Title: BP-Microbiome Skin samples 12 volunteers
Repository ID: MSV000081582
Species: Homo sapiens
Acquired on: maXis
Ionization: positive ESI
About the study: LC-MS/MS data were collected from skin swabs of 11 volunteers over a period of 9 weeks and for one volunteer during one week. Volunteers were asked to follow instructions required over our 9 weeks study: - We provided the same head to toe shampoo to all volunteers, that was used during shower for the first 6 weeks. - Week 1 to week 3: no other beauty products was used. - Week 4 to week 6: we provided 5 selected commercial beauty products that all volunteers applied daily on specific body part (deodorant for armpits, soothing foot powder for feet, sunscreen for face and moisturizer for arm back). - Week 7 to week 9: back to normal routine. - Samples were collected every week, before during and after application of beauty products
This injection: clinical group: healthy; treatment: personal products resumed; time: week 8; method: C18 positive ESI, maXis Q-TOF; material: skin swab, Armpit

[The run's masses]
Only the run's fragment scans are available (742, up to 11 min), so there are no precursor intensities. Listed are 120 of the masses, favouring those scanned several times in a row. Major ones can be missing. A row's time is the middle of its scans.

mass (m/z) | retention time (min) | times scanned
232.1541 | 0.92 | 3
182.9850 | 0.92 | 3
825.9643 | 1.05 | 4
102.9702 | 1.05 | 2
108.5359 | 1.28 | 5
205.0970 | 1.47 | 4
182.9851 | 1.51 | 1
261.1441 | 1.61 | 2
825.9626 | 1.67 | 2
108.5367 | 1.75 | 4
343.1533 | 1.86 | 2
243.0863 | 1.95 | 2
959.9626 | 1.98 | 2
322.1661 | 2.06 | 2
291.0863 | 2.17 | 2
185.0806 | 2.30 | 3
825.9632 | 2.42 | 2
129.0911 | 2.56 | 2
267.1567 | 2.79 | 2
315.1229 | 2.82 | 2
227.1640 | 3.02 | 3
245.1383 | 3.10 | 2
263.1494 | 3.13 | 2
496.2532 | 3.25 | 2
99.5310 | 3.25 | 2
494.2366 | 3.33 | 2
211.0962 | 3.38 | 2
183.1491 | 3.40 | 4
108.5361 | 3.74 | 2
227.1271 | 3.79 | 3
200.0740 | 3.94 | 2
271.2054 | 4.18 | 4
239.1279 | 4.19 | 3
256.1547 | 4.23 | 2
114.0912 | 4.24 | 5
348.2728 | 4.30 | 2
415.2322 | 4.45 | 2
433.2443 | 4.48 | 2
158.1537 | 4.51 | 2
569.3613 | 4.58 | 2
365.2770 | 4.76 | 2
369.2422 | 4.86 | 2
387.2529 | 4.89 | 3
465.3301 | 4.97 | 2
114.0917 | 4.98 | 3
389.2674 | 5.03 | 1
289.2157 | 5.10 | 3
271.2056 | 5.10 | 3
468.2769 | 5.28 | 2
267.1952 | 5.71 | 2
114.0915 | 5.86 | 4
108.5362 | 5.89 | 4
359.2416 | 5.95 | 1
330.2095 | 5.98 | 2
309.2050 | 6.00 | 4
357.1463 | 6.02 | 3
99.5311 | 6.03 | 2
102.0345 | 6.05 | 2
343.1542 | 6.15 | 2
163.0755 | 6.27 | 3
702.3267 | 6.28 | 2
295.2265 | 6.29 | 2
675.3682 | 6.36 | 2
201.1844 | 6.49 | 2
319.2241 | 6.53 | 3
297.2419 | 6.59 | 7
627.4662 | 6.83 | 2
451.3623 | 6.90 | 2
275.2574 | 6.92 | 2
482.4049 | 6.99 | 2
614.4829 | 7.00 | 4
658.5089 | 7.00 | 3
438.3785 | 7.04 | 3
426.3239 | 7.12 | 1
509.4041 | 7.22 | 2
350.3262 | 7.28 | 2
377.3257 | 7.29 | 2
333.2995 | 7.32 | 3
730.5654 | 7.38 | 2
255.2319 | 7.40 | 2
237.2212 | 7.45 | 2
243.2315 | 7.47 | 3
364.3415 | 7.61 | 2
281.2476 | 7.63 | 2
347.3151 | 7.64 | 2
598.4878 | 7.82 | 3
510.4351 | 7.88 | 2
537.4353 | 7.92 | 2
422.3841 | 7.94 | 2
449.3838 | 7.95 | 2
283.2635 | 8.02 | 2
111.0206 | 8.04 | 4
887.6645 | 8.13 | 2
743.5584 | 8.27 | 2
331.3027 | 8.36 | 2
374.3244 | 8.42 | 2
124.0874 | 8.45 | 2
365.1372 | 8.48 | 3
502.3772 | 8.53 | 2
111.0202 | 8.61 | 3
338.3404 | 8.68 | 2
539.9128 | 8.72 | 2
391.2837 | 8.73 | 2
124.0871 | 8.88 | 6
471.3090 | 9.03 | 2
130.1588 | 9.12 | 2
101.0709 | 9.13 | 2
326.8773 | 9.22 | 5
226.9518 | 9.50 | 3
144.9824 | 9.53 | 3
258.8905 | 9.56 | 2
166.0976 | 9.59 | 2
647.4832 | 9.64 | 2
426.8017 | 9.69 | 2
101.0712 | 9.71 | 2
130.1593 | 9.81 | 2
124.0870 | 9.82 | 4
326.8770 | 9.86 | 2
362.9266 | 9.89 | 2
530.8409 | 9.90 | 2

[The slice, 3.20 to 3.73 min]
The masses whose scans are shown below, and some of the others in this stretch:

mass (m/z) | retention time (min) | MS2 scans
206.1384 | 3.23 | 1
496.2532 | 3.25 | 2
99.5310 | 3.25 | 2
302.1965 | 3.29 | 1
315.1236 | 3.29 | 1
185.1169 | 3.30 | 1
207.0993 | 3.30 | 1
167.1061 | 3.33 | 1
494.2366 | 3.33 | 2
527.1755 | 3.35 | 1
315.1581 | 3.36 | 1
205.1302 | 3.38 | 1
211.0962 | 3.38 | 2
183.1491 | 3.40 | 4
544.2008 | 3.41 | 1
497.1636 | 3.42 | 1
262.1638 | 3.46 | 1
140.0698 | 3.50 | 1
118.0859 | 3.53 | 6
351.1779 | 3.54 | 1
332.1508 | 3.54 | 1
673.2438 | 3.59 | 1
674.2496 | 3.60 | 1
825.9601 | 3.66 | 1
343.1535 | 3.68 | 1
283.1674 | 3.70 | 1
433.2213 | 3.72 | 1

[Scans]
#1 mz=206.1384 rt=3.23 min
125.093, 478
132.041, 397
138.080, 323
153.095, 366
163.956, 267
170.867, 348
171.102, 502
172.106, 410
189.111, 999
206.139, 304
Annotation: The ion is C9H20NO4+.

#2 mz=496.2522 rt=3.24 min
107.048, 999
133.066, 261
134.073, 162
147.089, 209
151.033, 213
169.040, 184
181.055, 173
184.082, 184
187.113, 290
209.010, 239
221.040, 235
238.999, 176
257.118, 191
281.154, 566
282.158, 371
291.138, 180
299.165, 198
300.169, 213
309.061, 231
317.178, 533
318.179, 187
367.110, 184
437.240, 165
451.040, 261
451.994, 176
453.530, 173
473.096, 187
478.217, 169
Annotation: Tentative composition C25H38NO9+. A better scan would help confirm this. Confidence 0.86.
Fragment ions: 309.061 C14H13O8+ (loss of C11H25NO) | 299.165 C19H23O3+ (loss of C6H15NO6) | 257.118 C16H17O3+ | 187.113 C13H15O+ | 184.082 C5H14NO6+ | 133.066 C9H9O+ | 107.048 C7H7O+

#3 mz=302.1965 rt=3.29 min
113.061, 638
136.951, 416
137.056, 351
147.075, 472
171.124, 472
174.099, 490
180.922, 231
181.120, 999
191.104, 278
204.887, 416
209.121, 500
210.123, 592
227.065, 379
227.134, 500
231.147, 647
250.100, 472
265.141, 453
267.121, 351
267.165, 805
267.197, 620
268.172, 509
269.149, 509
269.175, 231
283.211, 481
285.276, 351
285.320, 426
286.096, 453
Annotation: Tentative composition C15H28NO5+. Much of the strong signal is not assigned to this ion.

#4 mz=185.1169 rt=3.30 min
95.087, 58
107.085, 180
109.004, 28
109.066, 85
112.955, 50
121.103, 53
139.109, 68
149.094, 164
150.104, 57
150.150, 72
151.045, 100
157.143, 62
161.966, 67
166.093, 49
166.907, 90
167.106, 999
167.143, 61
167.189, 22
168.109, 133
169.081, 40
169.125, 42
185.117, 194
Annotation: Ion C10H17O3+, likely [M+H]+ of C10H16O3; structure open. Confidence 0.95.
Fragment ions: 185.117 C10H17O3+ precursor | 167.106 C10H15O2+ (loss of H2O) | 109.066 C7H9O+ (loss of C3H8O2) | 107.085 C8H11+ (loss of C2H6O3)

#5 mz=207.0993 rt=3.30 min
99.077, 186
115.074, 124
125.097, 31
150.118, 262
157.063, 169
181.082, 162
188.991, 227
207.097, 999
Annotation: Comes out with scan 4, and the two masses fit one molecule, C10H16O3, as [M+H]+ there and [M+Na]+ here. That would make the ion C10H16NaO3+.

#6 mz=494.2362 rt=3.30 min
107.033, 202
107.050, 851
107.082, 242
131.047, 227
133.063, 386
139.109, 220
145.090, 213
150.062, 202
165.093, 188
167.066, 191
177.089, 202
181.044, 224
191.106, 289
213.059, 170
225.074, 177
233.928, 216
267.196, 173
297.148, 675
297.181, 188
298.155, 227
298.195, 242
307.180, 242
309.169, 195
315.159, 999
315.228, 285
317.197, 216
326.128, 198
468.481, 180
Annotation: Tentative composition C25H36NO9+. Confidence 0.81.
Fragment ions: 317.197 C16H29O6+ (loss of C9H7NO3) | 315.159 C19H23O4+ (loss of C6H13NO5) | 309.169 C17H25O5+ (loss of C8H11NO4) | 297.148 C19H21O3+ (loss of C6H15NO6) | 267.196 C16H27O3+ | 225.074 C11H13O5+ | 213.059 C6H13O8+ | 191.106 C12H15O2+ | 133.063 C9H9O+ | 107.050 C7H7O+ | 107.033 C3H7O4+

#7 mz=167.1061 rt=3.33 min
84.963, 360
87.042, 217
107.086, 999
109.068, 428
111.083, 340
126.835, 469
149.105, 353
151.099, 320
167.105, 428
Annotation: Tentative composition C10H15O2+. A better scan would help confirm this. Much of the strong signal is not assigned to this ion.

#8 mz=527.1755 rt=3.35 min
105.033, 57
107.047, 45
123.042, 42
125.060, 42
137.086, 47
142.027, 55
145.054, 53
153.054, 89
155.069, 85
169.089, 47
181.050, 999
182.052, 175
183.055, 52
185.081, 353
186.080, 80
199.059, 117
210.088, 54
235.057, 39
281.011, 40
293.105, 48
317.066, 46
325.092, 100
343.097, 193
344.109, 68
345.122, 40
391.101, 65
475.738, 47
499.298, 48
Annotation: Ion C24H31O13+, likely [M+H]+ of C24H30O13; structure open. Confidence 0.86.
Ranked candidates for C24H30O13 [M+H]+: COc1cc(C(=O)OCC2OC(Oc3cc(OC)c(OC)c(OC)c3)C(O)C(O)C2O)cc(OC)c1O 0.29 | COc1cc(OC)c(OC2OC(COC(=O)c3cc(OC)c(O)c(OC)c3)C(O)C(O)C2O)c(OC)c1 (in silico) 0.04 | not listed 0.67
Fragment ions: 391.101 C19H19O9+ (loss of C5H12O4) | 325.092 C15H17O8+ | 317.066 C16H13O7+ | 199.059 C9H11O5+ | 185.081 C9H13O4+ | 181.050 C9H9O4+ | 155.069 C8H11O3+ | 153.054 C8H9O3+ | 125.060 C7H9O2+ | 105.033 C7H5O+

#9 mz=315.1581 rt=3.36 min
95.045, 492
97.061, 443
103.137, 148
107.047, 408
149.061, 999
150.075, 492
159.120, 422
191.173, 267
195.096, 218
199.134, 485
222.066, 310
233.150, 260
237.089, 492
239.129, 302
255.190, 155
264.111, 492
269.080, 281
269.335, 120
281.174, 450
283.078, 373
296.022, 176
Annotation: The ion is C19H23O4+. A better scan would help confirm this. Much of the strong signal is not assigned to this ion.

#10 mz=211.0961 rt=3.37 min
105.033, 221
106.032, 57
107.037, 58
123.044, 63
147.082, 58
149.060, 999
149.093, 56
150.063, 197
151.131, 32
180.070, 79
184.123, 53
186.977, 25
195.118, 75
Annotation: [M+H]+ of C11H14O4, probably 2-(2-Hydroxyethoxy)ethyl benzoate, O=C(OCCOCCO)c1ccccc1. Confidence 0.76. Likely class: Benzene and substituted derivatives. A better scan would help confirm this.
Ranked candidates for C11H14O4 [M+H]+: 2-(2-Hydroxyethoxy)ethyl benzoate, O=C(OCCOCCO)c1ccccc1 0.76 | not listed 0.24
Fragment ions: 149.060 C9H9O2+ (loss of C2H6O2) | 123.044 C7H7O2+ (loss of C4H8O2) | 105.033 C7H5O+ benzoyl

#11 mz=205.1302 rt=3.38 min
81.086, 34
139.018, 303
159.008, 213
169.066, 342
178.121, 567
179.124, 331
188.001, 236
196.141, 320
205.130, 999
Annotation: Tentative composition C10H18N2NaO+. A better scan would help confirm this.

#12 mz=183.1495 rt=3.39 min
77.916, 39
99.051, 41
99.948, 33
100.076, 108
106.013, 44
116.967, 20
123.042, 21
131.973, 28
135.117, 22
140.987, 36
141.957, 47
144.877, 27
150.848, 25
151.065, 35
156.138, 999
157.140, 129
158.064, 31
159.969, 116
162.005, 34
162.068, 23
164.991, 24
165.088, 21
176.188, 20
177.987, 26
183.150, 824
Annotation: Ion C10H19N2O+, likely [M+H]+ of C10H18N2O; structure open. A better scan would help confirm this. Confidence 0.89.
Fragment ions: 183.150 C10H19N2O+ precursor | 156.138 C9H18NO+ (loss of HCN) | 100.076 C5H10NO+ (loss of C5H9N)

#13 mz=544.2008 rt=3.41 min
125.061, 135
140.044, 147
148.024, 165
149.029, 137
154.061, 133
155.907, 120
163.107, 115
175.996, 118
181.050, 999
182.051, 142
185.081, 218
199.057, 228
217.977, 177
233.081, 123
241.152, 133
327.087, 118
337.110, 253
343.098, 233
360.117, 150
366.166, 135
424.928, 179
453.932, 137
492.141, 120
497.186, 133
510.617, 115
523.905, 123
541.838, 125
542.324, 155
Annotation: Elutes with scan 8, and together they fit one molecule, C24H30O13, as [M+H]+ there and [M+NH4]+ here. So this ion is probably C24H34NO13+.

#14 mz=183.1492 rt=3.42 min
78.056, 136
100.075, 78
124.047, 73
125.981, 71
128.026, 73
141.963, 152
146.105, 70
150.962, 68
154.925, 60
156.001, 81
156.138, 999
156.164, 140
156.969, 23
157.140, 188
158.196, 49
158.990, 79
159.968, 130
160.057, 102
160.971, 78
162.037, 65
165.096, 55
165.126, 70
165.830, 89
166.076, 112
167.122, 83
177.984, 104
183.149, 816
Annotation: Tentative composition C10H19N2O+.

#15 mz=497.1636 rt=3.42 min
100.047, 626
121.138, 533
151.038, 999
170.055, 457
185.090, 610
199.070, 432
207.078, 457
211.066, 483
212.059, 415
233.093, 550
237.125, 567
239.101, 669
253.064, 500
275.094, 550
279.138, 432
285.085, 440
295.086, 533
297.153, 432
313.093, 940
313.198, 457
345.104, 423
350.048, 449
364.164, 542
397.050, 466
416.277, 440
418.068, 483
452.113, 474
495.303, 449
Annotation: Tentative composition C23H29O12+. A better scan would help confirm this. Much of the strong signal is not assigned to this ion.

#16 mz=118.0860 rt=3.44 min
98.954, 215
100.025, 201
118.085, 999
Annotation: The ion is C5H12NO2+. A better scan would help confirm this.

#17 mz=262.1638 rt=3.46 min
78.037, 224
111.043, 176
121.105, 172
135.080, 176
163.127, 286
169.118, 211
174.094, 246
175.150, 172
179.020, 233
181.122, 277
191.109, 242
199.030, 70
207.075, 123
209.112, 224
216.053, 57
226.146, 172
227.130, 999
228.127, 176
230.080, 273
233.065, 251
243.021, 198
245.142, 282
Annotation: Tentative composition C12H24NO5+. A better scan would help confirm this. Much of the strong signal is not assigned to this ion.

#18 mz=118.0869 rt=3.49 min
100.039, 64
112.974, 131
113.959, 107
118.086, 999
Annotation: The ion is C5H12NO2+. A better scan would help confirm this.

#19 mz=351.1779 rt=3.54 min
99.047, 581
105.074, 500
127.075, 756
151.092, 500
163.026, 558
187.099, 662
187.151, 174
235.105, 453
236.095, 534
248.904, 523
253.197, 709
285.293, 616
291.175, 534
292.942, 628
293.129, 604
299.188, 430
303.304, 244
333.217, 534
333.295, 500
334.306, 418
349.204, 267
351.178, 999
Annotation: Tentative composition C17H28NaO6+. The call may need more than this one scan. Much of the strong signal is not assigned to this ion.

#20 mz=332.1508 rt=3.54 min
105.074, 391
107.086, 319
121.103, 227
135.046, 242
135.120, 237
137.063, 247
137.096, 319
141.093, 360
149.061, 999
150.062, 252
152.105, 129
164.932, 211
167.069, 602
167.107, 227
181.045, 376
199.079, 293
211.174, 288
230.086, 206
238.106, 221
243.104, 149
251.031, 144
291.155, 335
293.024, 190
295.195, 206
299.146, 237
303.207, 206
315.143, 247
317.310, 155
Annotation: Tentative composition C18H22NO5+. Much of the strong signal is not assigned to this ion.

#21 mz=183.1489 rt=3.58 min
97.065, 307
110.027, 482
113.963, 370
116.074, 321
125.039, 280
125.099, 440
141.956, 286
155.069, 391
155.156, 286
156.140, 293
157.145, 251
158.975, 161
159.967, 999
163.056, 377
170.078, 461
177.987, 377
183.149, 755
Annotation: The ion is C10H19N2O+. A better scan would help confirm this. Much of the strong signal is not assigned to this ion.

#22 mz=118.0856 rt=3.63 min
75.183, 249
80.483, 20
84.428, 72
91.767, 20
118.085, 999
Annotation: Tentative composition C5H12NO2+. A better scan would help confirm this.

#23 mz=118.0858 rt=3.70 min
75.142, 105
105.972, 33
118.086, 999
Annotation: Tentative composition C5H12NO2+. A better scan would help confirm this.

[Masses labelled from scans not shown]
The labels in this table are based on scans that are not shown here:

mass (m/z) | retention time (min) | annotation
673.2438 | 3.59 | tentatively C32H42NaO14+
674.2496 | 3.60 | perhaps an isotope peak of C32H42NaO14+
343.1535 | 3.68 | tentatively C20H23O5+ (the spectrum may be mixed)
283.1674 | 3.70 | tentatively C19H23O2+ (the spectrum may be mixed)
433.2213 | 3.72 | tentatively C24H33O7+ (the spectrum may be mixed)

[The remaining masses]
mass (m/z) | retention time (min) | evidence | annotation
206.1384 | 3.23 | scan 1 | probably C9H20NO4+
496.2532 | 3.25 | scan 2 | tentatively C25H38NO9+
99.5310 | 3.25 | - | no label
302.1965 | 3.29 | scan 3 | tentatively C15H28NO5+ (the spectrum may be mixed)
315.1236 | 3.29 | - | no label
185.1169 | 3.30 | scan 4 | probably C10H16O3 [M+H]+
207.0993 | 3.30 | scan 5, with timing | probably [M+Na]+ of the molecule that gives 185.1169 (C10H16O3)
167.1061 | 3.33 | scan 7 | tentatively C10H15O2+ (the spectrum may be mixed)
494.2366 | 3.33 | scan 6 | tentatively C25H36NO9+
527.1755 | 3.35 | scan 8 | probably C24H30O13 [M+H]+
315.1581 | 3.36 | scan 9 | probably C19H23O4+ (the spectrum may be mixed)
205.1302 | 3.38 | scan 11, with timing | probably [M+Na]+ of the molecule that gives 183.1491 (C10H18N2O)
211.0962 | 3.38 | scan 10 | likely 2-(2-Hydroxyethoxy)ethyl benzoate, C11H14O4 [M+H]+, usually a lab contaminant
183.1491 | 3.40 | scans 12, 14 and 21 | probably C10H18N2O [M+H]+
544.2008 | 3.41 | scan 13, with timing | probably [M+NH4]+ of the molecule that gives 527.1755 (C24H30O13)
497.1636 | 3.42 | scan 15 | tentatively C23H29O12+ (the spectrum may be mixed)
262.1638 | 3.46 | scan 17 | tentatively C12H24NO5+ (the spectrum may be mixed)
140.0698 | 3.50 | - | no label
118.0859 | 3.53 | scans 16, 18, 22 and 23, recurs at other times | probably C5H12NO2+ (perhaps background, or a peak's tail)
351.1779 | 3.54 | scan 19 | tentatively C17H28NaO6+ (the spectrum may be mixed)
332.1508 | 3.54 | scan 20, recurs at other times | tentatively C18H22NO5+ (the spectrum may be mixed) (perhaps background, or a peak's tail)
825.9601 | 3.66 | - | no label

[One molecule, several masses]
- At 3.30 min, 2 masses probably come from one molecule, C10H16O3: 185.1169 [M+H]+ and 207.0993 [M+Na]+.
- At 3.35 min, 2 masses probably come from one molecule, C24H30O13: 527.1755 [M+H]+ and 544.2008 [M+NH4]+.
- At 3.40 min, 2 masses probably come from one molecule, C10H18N2O: 183.1491 [M+H]+ and 205.1302 [M+Na]+.